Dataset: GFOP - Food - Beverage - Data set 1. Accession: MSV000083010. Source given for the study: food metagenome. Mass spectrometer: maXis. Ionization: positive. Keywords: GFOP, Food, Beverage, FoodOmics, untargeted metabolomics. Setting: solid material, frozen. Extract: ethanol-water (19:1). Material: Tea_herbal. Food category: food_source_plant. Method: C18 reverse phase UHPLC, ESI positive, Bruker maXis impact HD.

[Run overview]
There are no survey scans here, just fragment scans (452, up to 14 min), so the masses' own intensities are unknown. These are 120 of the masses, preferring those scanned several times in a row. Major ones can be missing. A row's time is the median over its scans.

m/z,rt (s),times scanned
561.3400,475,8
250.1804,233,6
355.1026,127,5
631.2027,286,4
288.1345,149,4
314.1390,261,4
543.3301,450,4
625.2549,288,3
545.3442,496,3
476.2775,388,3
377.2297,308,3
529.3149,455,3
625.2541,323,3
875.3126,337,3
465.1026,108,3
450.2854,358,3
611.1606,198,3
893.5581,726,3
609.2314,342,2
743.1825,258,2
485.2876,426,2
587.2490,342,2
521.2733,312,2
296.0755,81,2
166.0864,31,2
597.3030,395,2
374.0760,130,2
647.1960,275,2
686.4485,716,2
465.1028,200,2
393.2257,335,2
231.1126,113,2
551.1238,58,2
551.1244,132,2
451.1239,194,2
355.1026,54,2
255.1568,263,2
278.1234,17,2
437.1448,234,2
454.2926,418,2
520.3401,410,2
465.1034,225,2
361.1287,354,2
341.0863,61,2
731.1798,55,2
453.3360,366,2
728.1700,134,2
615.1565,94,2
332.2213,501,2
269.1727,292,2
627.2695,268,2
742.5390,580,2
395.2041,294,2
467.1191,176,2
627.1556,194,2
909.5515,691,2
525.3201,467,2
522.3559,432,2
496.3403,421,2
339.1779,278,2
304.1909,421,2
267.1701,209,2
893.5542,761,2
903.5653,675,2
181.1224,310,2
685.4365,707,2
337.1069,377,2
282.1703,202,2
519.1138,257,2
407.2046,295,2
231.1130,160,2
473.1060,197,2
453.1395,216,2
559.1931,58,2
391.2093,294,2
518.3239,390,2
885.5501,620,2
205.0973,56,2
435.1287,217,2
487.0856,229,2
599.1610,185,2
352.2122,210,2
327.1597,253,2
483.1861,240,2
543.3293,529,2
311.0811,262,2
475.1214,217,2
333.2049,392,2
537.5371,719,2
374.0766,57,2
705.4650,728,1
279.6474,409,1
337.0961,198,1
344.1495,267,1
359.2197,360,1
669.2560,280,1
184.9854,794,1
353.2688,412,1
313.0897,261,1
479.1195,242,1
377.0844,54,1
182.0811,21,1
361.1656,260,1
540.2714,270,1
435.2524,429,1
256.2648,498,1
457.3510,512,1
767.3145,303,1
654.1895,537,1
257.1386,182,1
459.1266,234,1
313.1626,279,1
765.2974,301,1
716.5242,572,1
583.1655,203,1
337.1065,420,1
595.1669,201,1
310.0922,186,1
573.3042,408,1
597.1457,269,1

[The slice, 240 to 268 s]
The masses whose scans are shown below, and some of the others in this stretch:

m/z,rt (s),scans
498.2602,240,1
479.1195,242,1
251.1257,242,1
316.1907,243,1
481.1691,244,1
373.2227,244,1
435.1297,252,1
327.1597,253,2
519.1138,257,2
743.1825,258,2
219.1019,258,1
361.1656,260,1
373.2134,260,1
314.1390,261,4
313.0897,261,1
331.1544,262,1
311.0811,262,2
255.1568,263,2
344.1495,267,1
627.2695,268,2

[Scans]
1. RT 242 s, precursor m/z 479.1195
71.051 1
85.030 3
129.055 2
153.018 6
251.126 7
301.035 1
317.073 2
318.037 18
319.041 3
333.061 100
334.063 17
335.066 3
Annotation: Ion formula C22H23O12+; adduct and structure open.
Fragment ions:
333.061 = C16H13O8+
318.037 = C15H10O8+•
153.018 = C7H5O4+

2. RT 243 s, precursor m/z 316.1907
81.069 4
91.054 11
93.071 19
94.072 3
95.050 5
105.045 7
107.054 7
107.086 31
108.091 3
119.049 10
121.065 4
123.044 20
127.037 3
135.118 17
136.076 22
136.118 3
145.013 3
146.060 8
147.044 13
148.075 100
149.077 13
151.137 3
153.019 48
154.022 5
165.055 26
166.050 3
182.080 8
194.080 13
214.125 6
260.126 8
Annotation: C19H26NO3+; most likely C19H25NO3 as [M+H]+. No structure assigned.
Possible structures for C19H25NO3 [M+H]+ (probability):
CC1=C(CNC(Cc2ccc(O)cc2)C(=O)O)C(C)(C)CC=C1: 15%
something else: 85%
Fragment ions:
165.055 = C9H9O3+
148.075 = C9H10NO+
147.044 = C9H7O2+
146.060 = C9H8NO+
136.076 = C8H10NO+
135.118 = C10H15+
123.044 = C7H7O2+
119.049 = C8H7O+
107.086 = C8H11+
95.050 = C6H7O+
91.054 = C7H7+
81.069 = C6H9+

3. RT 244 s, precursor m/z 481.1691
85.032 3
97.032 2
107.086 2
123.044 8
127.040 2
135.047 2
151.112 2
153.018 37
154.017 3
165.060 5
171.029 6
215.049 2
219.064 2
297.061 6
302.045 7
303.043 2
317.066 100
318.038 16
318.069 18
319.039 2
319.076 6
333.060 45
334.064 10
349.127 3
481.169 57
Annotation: Tentative composition C21H30NaO11+. This ion alone may not settle the call.

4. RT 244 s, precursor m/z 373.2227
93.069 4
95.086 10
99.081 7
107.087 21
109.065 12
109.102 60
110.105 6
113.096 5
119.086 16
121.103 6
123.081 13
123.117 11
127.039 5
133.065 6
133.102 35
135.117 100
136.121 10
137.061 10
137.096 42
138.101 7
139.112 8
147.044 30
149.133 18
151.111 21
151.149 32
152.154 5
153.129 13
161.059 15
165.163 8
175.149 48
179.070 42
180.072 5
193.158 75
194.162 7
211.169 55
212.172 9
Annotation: C19H33O7+; most likely C19H32O7 as [M+H]+. No structure assigned.
Possible structures for C19H32O7 [M+H]+ (probability):
CC1=CC(=O)CC(C)(C)C1CCC(C)OC1OC(CO)C(O)C(O)C1O: 12%
something else: 88%
Fragment ions:
211.169 = C13H23O2+
179.070 = C10H11O3+
161.059 = C10H9O2+
151.149 = C11H19+
149.133 = C11H17+
147.044 = C9H7O2+
139.112 = C9H15O+
137.096 = C9H13O+
135.117 = C10H15+
133.102 = C10H13+
133.065 = C9H9O+
127.039 = C6H7O3+
123.117 = C9H15+
123.081 = C8H11O+
119.086 = C9H11+
113.096 = C7H13O+
109.102 = C8H13+
109.065 = C7H9O+
99.081 = C6H11O+
95.086 = C7H11+
93.069 = C7H9+

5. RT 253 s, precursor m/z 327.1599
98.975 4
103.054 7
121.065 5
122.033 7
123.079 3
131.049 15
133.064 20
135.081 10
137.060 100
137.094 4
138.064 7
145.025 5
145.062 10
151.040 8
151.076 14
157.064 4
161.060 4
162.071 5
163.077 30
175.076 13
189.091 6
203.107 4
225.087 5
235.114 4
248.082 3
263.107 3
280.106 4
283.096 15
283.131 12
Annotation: Ion formula C20H23O4+; adduct and structure open.
Fragment ions:
283.096 = C17H15O4+ (loss of C3H8)
203.107 = C13H15O2+
189.091 = C12H13O2+
175.076 = C11H11O2+
161.060 = C10H9O2+
157.064 = C11H9O+
151.076 = C9H11O2+
137.060 = C8H9O2+
135.081 = C9H11O+
133.064 = C9H9O+
131.049 = C9H7O+
121.065 = C8H9O+
103.054 = C8H7+

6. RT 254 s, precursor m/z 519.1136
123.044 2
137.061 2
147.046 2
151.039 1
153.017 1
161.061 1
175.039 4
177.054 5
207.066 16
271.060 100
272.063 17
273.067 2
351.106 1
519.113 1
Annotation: [M+H]+ of C24H22O13; probably O=C(O)CC(=O)OCC1OC(Oc2cc(O)c3c(=O)cc(-c4ccc(O)cc4)oc3c2)C(O)C(O)C1O or a near isomer.
Fragment ions:
519.113 = C24H23O13+ precursor
271.060 = C15H11O5+
207.066 = C11H11O4+

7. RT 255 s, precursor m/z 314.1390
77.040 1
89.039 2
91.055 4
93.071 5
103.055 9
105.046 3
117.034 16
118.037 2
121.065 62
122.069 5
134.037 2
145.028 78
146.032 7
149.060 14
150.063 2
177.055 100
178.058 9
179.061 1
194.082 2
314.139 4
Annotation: Neutral formula C18H19NO4 ([M+H]+); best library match feruloyltyramine, SMILES COc1cc(C=CC(O)=NCCc2ccc(O)cc2)ccc1O. Belongs to Benzenoids / Phenols.
Fragment ions:
314.139 = C18H20NO4+ precursor
194.082 = C10H12NO3+
177.055 = C10H9O3+
149.060 = C9H9O2+
145.028 = C9H5O2+
121.065 = C8H9O+
117.034 = C8H5O+
103.055 = C8H7+
93.071 = C7H9+
91.055 = C7H7+ benzyl/tropylium
89.039 = C7H5+

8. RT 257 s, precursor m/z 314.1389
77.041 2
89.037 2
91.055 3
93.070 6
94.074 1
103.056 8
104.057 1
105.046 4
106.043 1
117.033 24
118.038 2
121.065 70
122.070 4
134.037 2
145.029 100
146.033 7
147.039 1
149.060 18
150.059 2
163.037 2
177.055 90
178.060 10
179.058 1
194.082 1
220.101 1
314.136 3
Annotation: feruloyltyramine, C18H19NO4, [M+H]+, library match (level 2). SMILES COc1cc(C=CC(O)=NCCc2ccc(O)cc2)ccc1O Isomers are not excluded. Class: Benzenoids > Phenols.
Fragment ions:
314.136 = C18H20NO4+ precursor
194.082 = C10H12NO3+
177.055 = C10H9O3+
149.060 = C9H9O2+
145.029 = C9H5O2+
121.065 = C8H9O+
117.033 = C8H5O+
93.070 = C7H9+
91.055 = C7H7+ benzyl/tropylium

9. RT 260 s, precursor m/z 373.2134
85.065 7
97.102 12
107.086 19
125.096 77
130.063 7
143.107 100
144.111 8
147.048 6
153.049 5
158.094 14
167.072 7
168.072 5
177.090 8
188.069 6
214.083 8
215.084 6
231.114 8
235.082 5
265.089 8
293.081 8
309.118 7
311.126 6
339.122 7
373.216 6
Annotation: Fragments with one fitting formula: 143.107 C8H15O2+, 125.096 C8H13O+, 107.086 C8H11+, 85.065 C5H9O+.

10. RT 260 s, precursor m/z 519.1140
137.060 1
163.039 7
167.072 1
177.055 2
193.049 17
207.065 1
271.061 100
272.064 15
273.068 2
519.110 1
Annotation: [M+H]+ of C24H22O13; a weak lead is Malonylgenistin, O=C(O)CC(=O)OCC1OC(Oc2cc(O)c3c(=O)c(-c4ccc(O)cc4)coc3c2)C(O)C(O)C1O or something close to it.
Possible structures (probability):
Malonylgenistin, O=C(O)CC(=O)OCC1OC(Oc2cc(O)c3c(=O)c(-c4ccc(O)cc4)coc3c2)C(O)C(O)C1O as [M+H]+: 10%
Pelargonidin 3-O-(6-O-malonyl-glucoside), O=C(O)CC(=O)OCC1OC(Oc2cc3c(O)cc(O)cc3[o+]c2-c2ccc(O)cc2)C(O)C(O)C1O as [M]+: 5%
something else: 85%
Fragment ions:
519.110 = C24H23O13+ precursor
271.061 = C15H11O5+
193.049 = C10H9O4+
163.039 = C9H7O3+

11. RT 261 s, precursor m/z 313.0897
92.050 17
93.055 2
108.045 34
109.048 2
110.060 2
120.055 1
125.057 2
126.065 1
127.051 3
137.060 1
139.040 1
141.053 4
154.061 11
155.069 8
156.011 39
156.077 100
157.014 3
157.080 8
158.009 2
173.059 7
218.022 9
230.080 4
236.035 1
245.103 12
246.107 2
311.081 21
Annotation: Fragments with one fitting formula: 156.077 C6H10N3O2+, 154.061 C6H8N3O2+, 108.045 C6H6NO+, 92.050 C6H6N+.

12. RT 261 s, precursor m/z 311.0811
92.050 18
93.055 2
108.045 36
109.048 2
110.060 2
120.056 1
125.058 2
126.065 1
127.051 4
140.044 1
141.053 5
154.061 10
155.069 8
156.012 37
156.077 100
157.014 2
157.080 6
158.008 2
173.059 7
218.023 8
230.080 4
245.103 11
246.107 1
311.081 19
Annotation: Likely Sulfadimethoxine, COc1cc(NS(=O)(=O)c2ccc(N)cc2)nc(OC)n1 (C12H14N4O4S, [M+H]+). Class: Benzene and substituted derivatives.
Possible structures for C12H14N4O4S [M+H]+ (probability):
Sulfadimethoxine, COc1cc(NS(=O)(=O)c2ccc(N)cc2)nc(OC)n1: 79%
sulphamoprine, COc1cc(OC)nc(NS(=O)(=O)c2ccc(N)cc2)n1: 9%
Sulfadoxine, COc1ncnc(NS(=O)(=O)c2ccc(N)cc2)c1OC: 5%
something else: 7%
Fragment ions:
311.081 = C12H15N4O4S+ precursor
245.103 = C12H13N4O2+ (loss of H2O2S)
218.023 = C6H8N3O4S+ (loss of C6H7N)
156.077 = C6H10N3O2+
156.012 = C6H6NO2S+
154.061 = C6H8N3O2+
108.045 = C6H6NO+
92.050 = C6H6N+

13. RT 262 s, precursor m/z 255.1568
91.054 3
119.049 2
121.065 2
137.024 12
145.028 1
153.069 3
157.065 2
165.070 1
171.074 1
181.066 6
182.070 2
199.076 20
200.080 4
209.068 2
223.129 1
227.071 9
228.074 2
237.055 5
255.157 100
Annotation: No annotation.

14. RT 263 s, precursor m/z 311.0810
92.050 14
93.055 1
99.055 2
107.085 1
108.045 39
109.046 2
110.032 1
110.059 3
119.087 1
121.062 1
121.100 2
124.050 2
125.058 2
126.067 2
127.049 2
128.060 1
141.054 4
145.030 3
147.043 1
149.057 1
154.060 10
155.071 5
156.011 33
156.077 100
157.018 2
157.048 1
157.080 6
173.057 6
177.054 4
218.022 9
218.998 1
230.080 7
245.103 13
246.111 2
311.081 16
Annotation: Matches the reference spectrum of Sulfadimethoxine. Formula C12H14N4O4S, ion [M+H]+, structure COc1cc(NS(=O)(=O)c2ccc(N)cc2)nc(OC)n1. Could also be Sulfadoxine (COc1ncnc(NS(=O)(=O)c2ccc(N)cc2)c1OC).
Fragment ions:
311.081 = C12H15N4O4S+ precursor
245.103 = C12H13N4O2+ (loss of H2O2S)
156.077 = C6H10N3O2+
156.011 = C6H6NO2S+
155.071 = C8H11O3+
141.054 = C7H9O3+
127.049 = C5H7N2O2+
126.067 = C5H8N3O+
108.045 = C6H6NO+
92.050 = C6H6N+

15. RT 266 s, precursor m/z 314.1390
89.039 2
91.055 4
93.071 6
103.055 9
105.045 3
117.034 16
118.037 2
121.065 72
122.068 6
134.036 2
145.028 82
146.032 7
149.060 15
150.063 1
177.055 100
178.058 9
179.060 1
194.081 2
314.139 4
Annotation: C18H19NO4, seen as [M+H]+. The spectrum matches feruloyltyramine, COc1cc(C=CC(O)=NCCc2ccc(O)cc2)ccc1O (MSI level 2). A positional isomer or stereoisomer could give the same spectrum. Belongs to Phenols.
Fragment ions:
314.139 = C18H20NO4+ precursor
194.081 = C10H12NO3+
177.055 = C10H9O3+
149.060 = C9H9O2+
145.028 = C9H5O2+
121.065 = C8H9O+
117.034 = C8H5O+
103.055 = C8H7+
93.071 = C7H9+
91.055 = C7H7+ benzyl/tropylium
89.039 = C7H5+

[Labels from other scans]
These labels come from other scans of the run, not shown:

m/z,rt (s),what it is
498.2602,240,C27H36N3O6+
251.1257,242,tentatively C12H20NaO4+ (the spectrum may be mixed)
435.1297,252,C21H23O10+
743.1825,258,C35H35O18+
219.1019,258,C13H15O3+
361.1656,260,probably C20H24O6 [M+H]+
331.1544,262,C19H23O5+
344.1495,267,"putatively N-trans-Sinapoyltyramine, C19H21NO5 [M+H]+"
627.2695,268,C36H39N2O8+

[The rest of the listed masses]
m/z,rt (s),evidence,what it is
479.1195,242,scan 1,C22H23O12+
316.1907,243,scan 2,probably C19H25NO3 [M+H]+
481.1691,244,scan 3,tentatively C21H30NaO11+
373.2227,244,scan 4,probably C19H32O7 [M+H]+
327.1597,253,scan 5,C20H23O4+
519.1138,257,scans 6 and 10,"likely O=C(O)CC(=O)OCC1OC(Oc2cc(O)c3c(=O)cc(-c4ccc(O)cc4)oc3c2)C(O)C(O)C1O or an isomer, C24H22O13 [M+H]+"
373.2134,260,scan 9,unknown
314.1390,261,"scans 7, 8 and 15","putatively feruloyltyramine, C18H19NO4 [M+H]+"
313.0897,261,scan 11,unknown
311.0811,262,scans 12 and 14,"likely Sulfadimethoxine, C12H14N4O4S [M+H]+, often an added standard"
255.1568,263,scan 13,unknown